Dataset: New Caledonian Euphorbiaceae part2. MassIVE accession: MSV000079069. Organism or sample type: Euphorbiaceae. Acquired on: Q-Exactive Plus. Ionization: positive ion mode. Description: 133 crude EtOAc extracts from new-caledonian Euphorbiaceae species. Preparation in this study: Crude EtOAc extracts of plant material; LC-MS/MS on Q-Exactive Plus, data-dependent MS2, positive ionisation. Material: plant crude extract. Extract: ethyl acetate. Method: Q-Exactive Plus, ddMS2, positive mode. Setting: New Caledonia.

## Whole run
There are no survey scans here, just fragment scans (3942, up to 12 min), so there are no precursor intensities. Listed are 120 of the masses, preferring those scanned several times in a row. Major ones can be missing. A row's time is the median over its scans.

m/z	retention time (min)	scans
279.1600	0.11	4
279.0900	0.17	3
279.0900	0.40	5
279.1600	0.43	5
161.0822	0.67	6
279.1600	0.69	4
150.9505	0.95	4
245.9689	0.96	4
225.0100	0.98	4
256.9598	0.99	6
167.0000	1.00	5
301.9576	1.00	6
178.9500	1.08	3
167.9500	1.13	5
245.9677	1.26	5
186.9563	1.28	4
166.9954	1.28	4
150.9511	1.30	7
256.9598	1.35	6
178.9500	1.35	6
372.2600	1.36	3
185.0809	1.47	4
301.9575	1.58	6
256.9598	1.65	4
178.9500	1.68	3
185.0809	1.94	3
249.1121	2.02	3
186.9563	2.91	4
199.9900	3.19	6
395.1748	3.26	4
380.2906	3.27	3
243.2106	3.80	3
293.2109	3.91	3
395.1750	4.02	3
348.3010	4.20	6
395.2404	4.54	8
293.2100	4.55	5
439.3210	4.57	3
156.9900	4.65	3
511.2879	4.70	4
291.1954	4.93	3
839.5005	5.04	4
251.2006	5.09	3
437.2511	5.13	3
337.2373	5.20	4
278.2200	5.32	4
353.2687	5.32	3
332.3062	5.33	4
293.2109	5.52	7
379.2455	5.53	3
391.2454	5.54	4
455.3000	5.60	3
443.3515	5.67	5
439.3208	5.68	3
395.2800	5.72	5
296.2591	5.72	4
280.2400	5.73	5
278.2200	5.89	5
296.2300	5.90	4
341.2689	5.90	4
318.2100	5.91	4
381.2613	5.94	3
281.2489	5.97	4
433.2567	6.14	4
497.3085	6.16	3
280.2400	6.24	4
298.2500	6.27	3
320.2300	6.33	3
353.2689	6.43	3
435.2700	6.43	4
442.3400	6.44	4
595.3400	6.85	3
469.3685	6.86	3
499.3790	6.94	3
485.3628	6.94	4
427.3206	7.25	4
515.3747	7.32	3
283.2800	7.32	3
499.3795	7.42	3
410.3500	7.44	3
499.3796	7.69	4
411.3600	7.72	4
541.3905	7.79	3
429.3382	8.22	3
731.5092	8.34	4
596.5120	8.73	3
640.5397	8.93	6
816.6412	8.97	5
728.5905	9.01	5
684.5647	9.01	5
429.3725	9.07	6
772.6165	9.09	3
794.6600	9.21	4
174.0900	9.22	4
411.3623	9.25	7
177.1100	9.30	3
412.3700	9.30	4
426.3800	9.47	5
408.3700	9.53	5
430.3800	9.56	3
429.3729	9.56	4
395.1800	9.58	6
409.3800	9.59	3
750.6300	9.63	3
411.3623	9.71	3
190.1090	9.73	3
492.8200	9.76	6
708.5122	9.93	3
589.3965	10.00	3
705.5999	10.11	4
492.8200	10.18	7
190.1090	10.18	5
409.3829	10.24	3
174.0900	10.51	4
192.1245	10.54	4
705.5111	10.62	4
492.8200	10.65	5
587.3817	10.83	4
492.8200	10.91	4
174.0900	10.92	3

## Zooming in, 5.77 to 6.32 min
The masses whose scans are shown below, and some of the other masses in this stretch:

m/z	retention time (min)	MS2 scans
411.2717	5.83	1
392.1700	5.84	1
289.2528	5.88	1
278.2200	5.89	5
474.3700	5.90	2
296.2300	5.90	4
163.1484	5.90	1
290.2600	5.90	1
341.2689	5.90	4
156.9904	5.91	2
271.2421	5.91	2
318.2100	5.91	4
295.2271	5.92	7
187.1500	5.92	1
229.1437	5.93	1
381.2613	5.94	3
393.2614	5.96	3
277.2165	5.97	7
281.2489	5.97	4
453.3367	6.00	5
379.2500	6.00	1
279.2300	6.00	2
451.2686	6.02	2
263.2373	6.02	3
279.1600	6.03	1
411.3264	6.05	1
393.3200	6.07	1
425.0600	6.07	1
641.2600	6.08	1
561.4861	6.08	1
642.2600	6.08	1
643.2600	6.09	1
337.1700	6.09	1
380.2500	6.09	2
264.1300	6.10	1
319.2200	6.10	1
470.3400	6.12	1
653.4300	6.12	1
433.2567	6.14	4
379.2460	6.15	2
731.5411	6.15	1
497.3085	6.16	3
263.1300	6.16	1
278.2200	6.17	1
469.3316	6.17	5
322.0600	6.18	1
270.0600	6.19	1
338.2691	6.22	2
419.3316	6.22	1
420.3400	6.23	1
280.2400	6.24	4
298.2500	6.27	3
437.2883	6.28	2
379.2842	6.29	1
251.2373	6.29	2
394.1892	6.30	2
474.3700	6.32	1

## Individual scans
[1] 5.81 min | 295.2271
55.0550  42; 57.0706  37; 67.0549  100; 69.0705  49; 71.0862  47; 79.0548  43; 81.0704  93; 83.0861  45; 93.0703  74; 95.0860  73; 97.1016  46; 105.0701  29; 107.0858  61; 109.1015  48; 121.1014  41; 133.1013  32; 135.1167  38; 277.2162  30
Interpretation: C18H30O3, seen as [M+H]+: FA 18:3;O. Belongs to fatty acid.
Peak assignments:
  277.2162: C18H29O2+ (H2O lost)
  109.1015: C8H13+
  107.0858: C8H11+
  105.0701: C8H9+
  97.1016: C7H13+
  95.0860: C7H11+
  93.0703: C7H9+
  83.0861: C6H11+
  81.0704: C6H9+
  79.0548: C6H7+
  71.0862: C5H11+
  69.0705: C5H9+
  67.0549: C5H7+
  57.0706: C4H9+
  55.0550: C4H7+

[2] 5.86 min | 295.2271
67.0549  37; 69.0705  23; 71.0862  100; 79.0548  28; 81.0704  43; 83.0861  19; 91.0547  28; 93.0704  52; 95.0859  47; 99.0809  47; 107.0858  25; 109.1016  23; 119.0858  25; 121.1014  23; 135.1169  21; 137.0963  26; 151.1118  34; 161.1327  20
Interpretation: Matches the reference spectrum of FA 18:3;O: C18H30O3, ion [M+H]+. (fatty acid).
Peak assignments:
  161.1327: C12H17+
  151.1118: C10H15O+
  137.0963: C9H13O+
  119.0858: C9H11+
  109.1016: C8H13+
  107.0858: C8H11+
  99.0809: C6H11O+
  95.0859: C7H11+
  93.0704: C7H9+
  91.0547: C7H7+
  83.0861: C6H11+
  81.0704: C6H9+
  79.0548: C6H7+
  71.0862: C5H11+
  69.0705: C5H9+
  67.0549: C5H7+

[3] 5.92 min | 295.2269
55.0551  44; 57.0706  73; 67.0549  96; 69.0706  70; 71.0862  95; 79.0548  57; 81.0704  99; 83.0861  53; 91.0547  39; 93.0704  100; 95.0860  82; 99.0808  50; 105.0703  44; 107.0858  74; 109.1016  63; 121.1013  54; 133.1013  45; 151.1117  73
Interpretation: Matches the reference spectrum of FA 18:3;O: C18H30O3, ion [M+H]+. Belongs to fatty acid.
Peak assignments:
  151.1117: C10H15O+
  109.1016: C8H13+
  107.0858: C8H11+
  105.0703: C8H9+
  99.0808: C6H11O+
  95.0860: C7H11+
  93.0704: C7H9+
  91.0547: C7H7+
  83.0861: C6H11+
  81.0704: C6H9+
  79.0548: C6H7+
  71.0862: C5H11+
  69.0706: C5H9+
  67.0549: C5H7+
  57.0706: C4H9+
  55.0551: C4H7+

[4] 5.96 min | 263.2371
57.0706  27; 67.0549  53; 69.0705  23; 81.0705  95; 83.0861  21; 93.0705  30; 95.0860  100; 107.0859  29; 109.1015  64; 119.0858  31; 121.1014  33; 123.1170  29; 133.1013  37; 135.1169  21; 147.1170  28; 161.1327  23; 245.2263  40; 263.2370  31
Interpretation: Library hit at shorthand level: FA 18:2 | C18H32O2 | [M+H-H2O]+. (fatty acid).
Peak assignments:
  263.2370: C18H31O+ (precursor)
  161.1327: C12H17+
  119.0858: C9H11+
  109.1015: C8H13+
  107.0859: C8H11+
  95.0860: C7H11+
  93.0705: C7H9+
  83.0861: C6H11+
  81.0705: C6H9+
  69.0705: C5H9+
  67.0549: C5H7+
  57.0706: C4H9+

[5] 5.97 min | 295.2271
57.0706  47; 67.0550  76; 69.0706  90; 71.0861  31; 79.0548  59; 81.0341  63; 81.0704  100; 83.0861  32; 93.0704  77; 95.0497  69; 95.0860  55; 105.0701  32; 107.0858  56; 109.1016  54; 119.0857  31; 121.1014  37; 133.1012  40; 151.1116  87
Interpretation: FA 18:3;O, C18H30O3, [M+H]+ (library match). Belongs to fatty acid.
Peak assignments:
  151.1116: C10H15O+
  119.0857: C9H11+
  109.1016: C8H13+
  107.0858: C8H11+
  105.0701: C8H9+
  95.0860: C7H11+
  95.0497: C6H7O+
  93.0704: C7H9+
  83.0861: C6H11+
  81.0704: C6H9+
  81.0341: C5H5O+
  79.0548: C6H7+
  71.0861: C5H11+
  69.0706: C5H9+
  67.0550: C5H7+
  57.0706: C4H9+

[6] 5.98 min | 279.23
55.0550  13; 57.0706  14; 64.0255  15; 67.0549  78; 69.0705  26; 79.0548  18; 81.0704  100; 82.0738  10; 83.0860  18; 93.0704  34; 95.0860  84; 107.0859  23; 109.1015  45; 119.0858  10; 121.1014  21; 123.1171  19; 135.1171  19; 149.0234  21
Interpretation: FA 18:2;O, C18H32O3, [M+H-H2O]+ (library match). (fatty acid).
Peak assignments:
  119.0858: C9H11+
  109.1015: C8H13+
  107.0859: C8H11+
  95.0860: C7H11+
  93.0704: C7H9+
  83.0860: C6H11+
  81.0704: C6H9+
  79.0548: C6H7+
  69.0705: C5H9+
  67.0549: C5H7+
  57.0706: C4H9+
  55.0550: C4H7+

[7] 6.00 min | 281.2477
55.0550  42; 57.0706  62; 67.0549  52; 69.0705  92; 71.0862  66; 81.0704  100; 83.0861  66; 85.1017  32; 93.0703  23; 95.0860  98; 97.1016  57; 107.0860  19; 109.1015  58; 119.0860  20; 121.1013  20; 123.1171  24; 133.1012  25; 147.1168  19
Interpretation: Comes out with scan 4, and the two masses fit one molecule, C18H32O2, as [M+H-H2O]+ there and [M+H]+ here. [M+H]+ of FA 18:2, C18H32O2; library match, given at the level the spectrum supports. The chain is known only by its carbons and double bonds. (fatty acid).
Peak assignments:
  119.0860: C9H11+
  109.1015: C8H13+
  107.0860: C8H11+
  97.1016: C7H13+
  95.0860: C7H11+
  93.0703: C7H9+
  83.0861: C6H11+
  81.0704: C6H9+
  71.0862: C5H11+
  69.0705: C5H9+
  67.0549: C5H7+
  57.0706: C4H9+
  55.0550: C4H7+

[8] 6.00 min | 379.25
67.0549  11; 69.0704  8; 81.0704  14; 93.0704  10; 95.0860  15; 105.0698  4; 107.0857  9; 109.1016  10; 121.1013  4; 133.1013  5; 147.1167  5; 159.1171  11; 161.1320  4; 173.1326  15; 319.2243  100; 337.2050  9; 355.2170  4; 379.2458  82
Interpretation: Low-mass fragments fit 173.1326 C13H17+, 159.1171 C12H15+, 109.1016 C8H13+, 107.0857 C8H11+, 95.0860 C7H11+, 93.0704 C7H9+, 81.0704 C6H9+, 69.0704 C5H9+, 67.0549 C5H7+.

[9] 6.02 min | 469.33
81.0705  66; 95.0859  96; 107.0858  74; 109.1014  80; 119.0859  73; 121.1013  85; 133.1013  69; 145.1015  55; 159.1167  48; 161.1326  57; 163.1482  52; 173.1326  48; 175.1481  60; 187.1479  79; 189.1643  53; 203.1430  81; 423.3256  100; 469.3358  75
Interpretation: Level 3: C30H44O4 | [M+H]+ | OC(=O)C1(C)CCC2(C)CCC3(C)C(=C2C1)CC(=O)C1C2(C)CCC(=O)C(C)(C)C2CCC13C or isomer.
Peak assignments:
  469.3358: C30H45O4+ (precursor)
  423.3256: C29H43O2+ (CH2O2 lost)
  189.1643: C14H21+
  187.1479: C14H19+
  175.1481: C13H19+
  173.1326: C13H17+
  163.1482: C12H19+
  161.1326: C12H17+
  159.1167: C12H15+
  145.1015: C11H13+
  119.0859: C9H11+
  109.1014: C8H13+
  107.0858: C8H11+
  95.0859: C7H11+
  81.0705: C6H9+

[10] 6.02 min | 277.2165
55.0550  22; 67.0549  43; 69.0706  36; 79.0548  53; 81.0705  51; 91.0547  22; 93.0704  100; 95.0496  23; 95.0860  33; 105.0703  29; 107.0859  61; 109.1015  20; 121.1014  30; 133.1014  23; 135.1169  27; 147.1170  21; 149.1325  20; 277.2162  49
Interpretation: [M+H]+ of FA 18:4, C18H28O2; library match, given at the level the spectrum supports. Double-bond position and branching are not determined. Compound class: fatty acid.
Peak assignments:
  277.2162: C18H29O2+ (precursor)
  109.1015: C8H13+
  107.0859: C8H11+
  105.0703: C8H9+
  95.0860: C7H11+
  95.0496: C6H7O+
  93.0704: C7H9+
  91.0547: C7H7+
  81.0705: C6H9+
  79.0548: C6H7+
  69.0706: C5H9+
  67.0549: C5H7+
  55.0550: C4H7+

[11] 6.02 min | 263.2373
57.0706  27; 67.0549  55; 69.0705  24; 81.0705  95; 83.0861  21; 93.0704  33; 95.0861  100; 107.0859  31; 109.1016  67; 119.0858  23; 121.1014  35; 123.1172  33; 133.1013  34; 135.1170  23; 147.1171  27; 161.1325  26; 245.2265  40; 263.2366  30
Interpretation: C18H32O2, seen as [M+H-H2O]+: FA 18:2. Compound class: fatty acid.
Peak assignments:
  263.2366: C18H31O+ (precursor)
  161.1325: C12H17+
  119.0858: C9H11+
  109.1016: C8H13+
  107.0859: C8H11+
  95.0861: C7H11+
  93.0704: C7H9+
  83.0861: C6H11+
  81.0705: C6H9+
  69.0705: C5H9+
  67.0549: C5H7+
  57.0706: C4H9+

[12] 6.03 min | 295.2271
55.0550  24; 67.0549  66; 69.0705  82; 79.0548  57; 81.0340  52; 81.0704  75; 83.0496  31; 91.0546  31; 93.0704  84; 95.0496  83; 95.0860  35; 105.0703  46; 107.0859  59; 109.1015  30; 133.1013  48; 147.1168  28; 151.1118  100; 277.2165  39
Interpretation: C18H30O3, seen as [M+H]+: FA 18:3;O. (fatty acid).
Peak assignments:
  277.2165: C18H29O2+ (H2O lost)
  151.1118: C10H15O+
  109.1015: C8H13+
  107.0859: C8H11+
  105.0703: C8H9+
  95.0860: C7H11+
  95.0496: C6H7O+
  93.0704: C7H9+
  91.0546: C7H7+
  83.0496: C5H7O+
  81.0704: C6H9+
  81.0340: C5H5O+
  79.0548: C6H7+
  69.0705: C5H9+
  67.0549: C5H7+
  55.0550: C4H7+

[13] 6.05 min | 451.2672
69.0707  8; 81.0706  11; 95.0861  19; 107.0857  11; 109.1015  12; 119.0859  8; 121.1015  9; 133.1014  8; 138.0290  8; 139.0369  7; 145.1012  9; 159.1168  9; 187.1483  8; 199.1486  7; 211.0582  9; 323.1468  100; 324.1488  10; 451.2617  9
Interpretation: Low-mass fragments fit 159.1168 C12H15+, 145.1012 C11H13+, 119.0859 C9H11+, 109.1015 C8H13+, 107.0857 C8H11+, 95.0861 C7H11+, 81.0706 C6H9+, 69.0707 C5H9+.

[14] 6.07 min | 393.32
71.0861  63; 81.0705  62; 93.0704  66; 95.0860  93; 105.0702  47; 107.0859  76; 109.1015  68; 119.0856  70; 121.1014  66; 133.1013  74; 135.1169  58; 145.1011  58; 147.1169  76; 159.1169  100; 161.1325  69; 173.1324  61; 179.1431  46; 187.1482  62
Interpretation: Low-mass fragments fit 173.1324 C13H17+, 161.1325 C12H17+, 159.1169 C12H15+, 145.1011 C11H13+, 119.0856 C9H11+, 109.1015 C8H13+, 107.0859 C8H11+, 105.0702 C8H9+, 95.0860 C7H11+, 93.0704 C7H9+, 81.0705 C6H9+, 71.0861 C5H11+.

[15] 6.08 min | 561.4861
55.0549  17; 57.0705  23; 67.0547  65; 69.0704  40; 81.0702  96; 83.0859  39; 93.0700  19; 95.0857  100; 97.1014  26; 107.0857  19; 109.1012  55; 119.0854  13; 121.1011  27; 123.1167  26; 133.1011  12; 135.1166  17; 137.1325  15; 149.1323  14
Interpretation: Comes out with scan 4, and together they fit one molecule, C18H32O2, as [M+H-H2O]+ there and [2M+H]+ here. Level 3: C18H32O2 | [2M+H]+ | FA 18:2 or isomer. Compound class: fatty acid.
Peak assignments:
  137.1325: C10H17+
  119.0854: C9H11+
  109.1012: C8H13+
  107.0857: C8H11+
  97.1014: C7H13+
  95.0857: C7H11+
  93.0700: C7H9+
  83.0859: C6H11+
  81.0702: C6H9+

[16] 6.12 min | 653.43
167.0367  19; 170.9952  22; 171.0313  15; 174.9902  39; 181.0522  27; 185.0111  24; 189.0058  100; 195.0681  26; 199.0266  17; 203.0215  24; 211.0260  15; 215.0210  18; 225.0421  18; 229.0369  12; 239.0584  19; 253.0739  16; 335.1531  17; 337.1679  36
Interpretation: Unknown.

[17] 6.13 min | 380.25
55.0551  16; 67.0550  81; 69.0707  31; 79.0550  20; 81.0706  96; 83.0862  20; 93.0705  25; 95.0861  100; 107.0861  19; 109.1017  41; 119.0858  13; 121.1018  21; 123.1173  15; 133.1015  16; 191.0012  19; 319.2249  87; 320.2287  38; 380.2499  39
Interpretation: Low-mass fragments fit 119.0858 C9H11+, 109.1017 C8H13+, 107.0861 C8H11+, 95.0861 C7H11+, 93.0705 C7H9+, 83.0862 C6H11+, 81.0706 C6H9+, 79.0550 C6H7+, 69.0707 C5H9+, 67.0550 C5H7+, 55.0551 C4H7+.

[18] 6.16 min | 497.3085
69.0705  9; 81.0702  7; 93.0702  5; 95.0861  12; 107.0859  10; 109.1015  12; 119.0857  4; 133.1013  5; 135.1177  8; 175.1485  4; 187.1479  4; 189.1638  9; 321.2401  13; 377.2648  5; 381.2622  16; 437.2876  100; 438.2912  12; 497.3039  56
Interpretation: Low-mass fragments fit 109.1015 C8H13+, 107.0859 C8H11+, 95.0861 C7H11+, 81.0702 C6H9+, 69.0705 C5H9+.

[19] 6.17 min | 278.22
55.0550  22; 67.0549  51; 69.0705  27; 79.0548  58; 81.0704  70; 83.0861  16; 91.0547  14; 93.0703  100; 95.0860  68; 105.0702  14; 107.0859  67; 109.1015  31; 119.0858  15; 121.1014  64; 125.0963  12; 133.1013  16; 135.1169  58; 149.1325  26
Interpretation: Best ion formula, uncertain: C18H29O2+. The selected precursor is its M+1 isotope peak. Confidence 0.88.

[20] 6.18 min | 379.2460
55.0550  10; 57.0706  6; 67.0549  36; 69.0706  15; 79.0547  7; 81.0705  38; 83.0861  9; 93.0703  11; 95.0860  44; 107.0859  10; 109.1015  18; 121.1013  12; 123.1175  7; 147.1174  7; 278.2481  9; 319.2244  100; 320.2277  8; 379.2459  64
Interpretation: Low-mass fragments fit 109.1015 C8H13+, 107.0859 C8H11+, 95.0860 C7H11+, 93.0703 C7H9+, 83.0861 C6H11+, 81.0705 C6H9+, 79.0547 C6H7+, 69.0706 C5H9+, 67.0549 C5H7+, 57.0706 C4H9+, 55.0550 C4H7+.

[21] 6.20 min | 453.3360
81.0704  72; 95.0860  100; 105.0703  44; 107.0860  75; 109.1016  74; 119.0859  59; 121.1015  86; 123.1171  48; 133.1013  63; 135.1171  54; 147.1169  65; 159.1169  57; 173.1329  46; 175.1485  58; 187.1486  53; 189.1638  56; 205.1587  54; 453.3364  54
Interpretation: enoxolone, C30H46O4, [M+H-H2O]+, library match (level 2). SMILES CC1(C(=O)O)CCC2(C)CCC3(C)C(=CC(=O)C4C5(C)CCC(O)C(C)(C)C5CCC43C)C2C1. Compound class: Lipids and lipid-like molecules > Prenol lipids.
Peak assignments:
  453.3364: C30H45O3+ (precursor)
  189.1638: C14H21+
  187.1486: C14H19+
  175.1485: C13H19+
  173.1329: C13H17+
  159.1169: C12H15+
  119.0859: C9H11+
  109.1016: C8H13+
  107.0860: C8H11+
  105.0703: C8H9+
  95.0860: C7H11+
  81.0704: C6H9+

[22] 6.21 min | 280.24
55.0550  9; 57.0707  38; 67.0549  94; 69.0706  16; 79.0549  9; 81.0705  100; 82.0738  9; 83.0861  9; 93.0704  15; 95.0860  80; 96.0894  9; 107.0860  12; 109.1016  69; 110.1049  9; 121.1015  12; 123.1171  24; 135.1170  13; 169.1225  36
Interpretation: Low-mass fragments fit 109.1016 C8H13+, 107.0860 C8H11+, 95.0860 C7H11+, 93.0704 C7H9+, 83.0861 C6H11+, 81.0705 C6H9+, 79.0549 C6H7+, 69.0706 C5H9+, 67.0549 C5H7+, 57.0707 C4H9+, 55.0550 C4H7+.

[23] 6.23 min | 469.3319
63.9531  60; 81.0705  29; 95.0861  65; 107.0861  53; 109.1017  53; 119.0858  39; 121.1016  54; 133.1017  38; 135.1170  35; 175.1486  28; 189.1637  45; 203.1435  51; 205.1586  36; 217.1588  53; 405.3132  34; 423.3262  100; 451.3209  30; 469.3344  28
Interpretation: Low-mass fragments fit 119.0858 C9H11+, 109.1017 C8H13+, 107.0861 C8H11+, 95.0861 C7H11+, 81.0705 C6H9+.

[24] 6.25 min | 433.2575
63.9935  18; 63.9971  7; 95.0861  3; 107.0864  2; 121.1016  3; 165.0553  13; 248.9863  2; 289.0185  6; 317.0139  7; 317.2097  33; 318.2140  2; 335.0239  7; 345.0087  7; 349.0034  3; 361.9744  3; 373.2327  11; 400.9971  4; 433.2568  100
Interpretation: Low-mass fragments fit 107.0864 C8H11+, 95.0861 C7H11+.

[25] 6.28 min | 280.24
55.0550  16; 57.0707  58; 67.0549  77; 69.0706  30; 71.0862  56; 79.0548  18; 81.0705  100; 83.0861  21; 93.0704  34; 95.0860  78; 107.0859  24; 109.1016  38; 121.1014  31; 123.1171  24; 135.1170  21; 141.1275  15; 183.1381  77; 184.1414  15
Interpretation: Low-mass fragments fit 109.1016 C8H13+, 107.0859 C8H11+, 95.0860 C7H11+, 93.0704 C7H9+, 83.0861 C6H11+, 81.0705 C6H9+, 79.0548 C6H7+, 71.0862 C5H11+, 69.0706 C5H9+, 67.0549 C5H7+, 57.0707 C4H9+, 55.0550 C4H7+.

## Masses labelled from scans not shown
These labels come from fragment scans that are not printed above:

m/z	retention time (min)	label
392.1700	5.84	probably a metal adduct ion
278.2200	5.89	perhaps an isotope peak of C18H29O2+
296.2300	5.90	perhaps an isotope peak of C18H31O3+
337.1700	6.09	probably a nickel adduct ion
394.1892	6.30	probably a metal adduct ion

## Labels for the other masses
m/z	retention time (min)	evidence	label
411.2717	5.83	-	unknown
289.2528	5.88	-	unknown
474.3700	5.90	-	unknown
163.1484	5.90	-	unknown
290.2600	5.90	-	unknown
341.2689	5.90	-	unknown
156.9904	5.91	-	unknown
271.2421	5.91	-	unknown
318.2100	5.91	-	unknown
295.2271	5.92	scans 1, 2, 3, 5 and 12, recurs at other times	putatively FA 18:3;O, C18H30O3 [M+H]+ (perhaps background, or a peak's tail)
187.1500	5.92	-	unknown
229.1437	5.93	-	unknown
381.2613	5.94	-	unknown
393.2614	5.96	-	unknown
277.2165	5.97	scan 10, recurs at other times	putatively FA 18:4, C18H28O2 [M+H]+ (perhaps background, or a peak's tail)
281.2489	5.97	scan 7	putatively FA 18:2, C18H32O2 [M+H]+
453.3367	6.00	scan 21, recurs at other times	putatively enoxolone, C30H46O4 [M+H-H2O]+ (perhaps background, or a peak's tail)
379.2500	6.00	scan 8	unknown
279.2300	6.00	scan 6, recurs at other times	putatively FA 18:2;O, C18H32O3 [M+H-H2O]+ (perhaps background, or a peak's tail)
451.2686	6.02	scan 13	unknown
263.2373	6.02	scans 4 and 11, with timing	probably [M+H-H2O]+ of the molecule that gives 281.2489 (putatively FA 18:2)
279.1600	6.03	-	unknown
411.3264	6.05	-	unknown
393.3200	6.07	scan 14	unknown
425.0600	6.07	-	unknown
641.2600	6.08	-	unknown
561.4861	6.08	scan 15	tentatively FA 18:2 or an isomer, C18H32O2 [2M+H]+
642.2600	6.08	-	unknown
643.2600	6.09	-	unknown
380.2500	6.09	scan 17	unknown
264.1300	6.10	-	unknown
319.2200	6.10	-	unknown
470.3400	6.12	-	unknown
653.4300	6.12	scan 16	unknown
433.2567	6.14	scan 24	unknown
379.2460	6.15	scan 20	unknown
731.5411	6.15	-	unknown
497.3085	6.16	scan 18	unknown
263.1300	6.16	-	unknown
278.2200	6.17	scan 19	perhaps an isotope peak of C18H29O2+
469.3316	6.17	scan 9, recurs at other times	tentatively CC1(C(=O)O)CCC2(C)CCC3(C)C(=C2C1)CC(=O)C1C2(C)CCC(=O)C(C)(C)C2CCC13C or an isomer, C30H44O4 [M+H]+ (perhaps background, or a peak's tail)
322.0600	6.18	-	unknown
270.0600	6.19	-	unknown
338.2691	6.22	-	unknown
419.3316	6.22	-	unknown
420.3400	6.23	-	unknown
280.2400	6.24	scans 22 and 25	unknown
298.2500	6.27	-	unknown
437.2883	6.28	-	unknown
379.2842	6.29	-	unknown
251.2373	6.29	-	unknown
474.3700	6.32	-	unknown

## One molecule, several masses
- At 5.97 min, 2 masses probably come from one molecule, putatively FA 18:2 (C18H32O2): 281.2489 [M+H]+ and 263.2373 [M+H-H2O]+.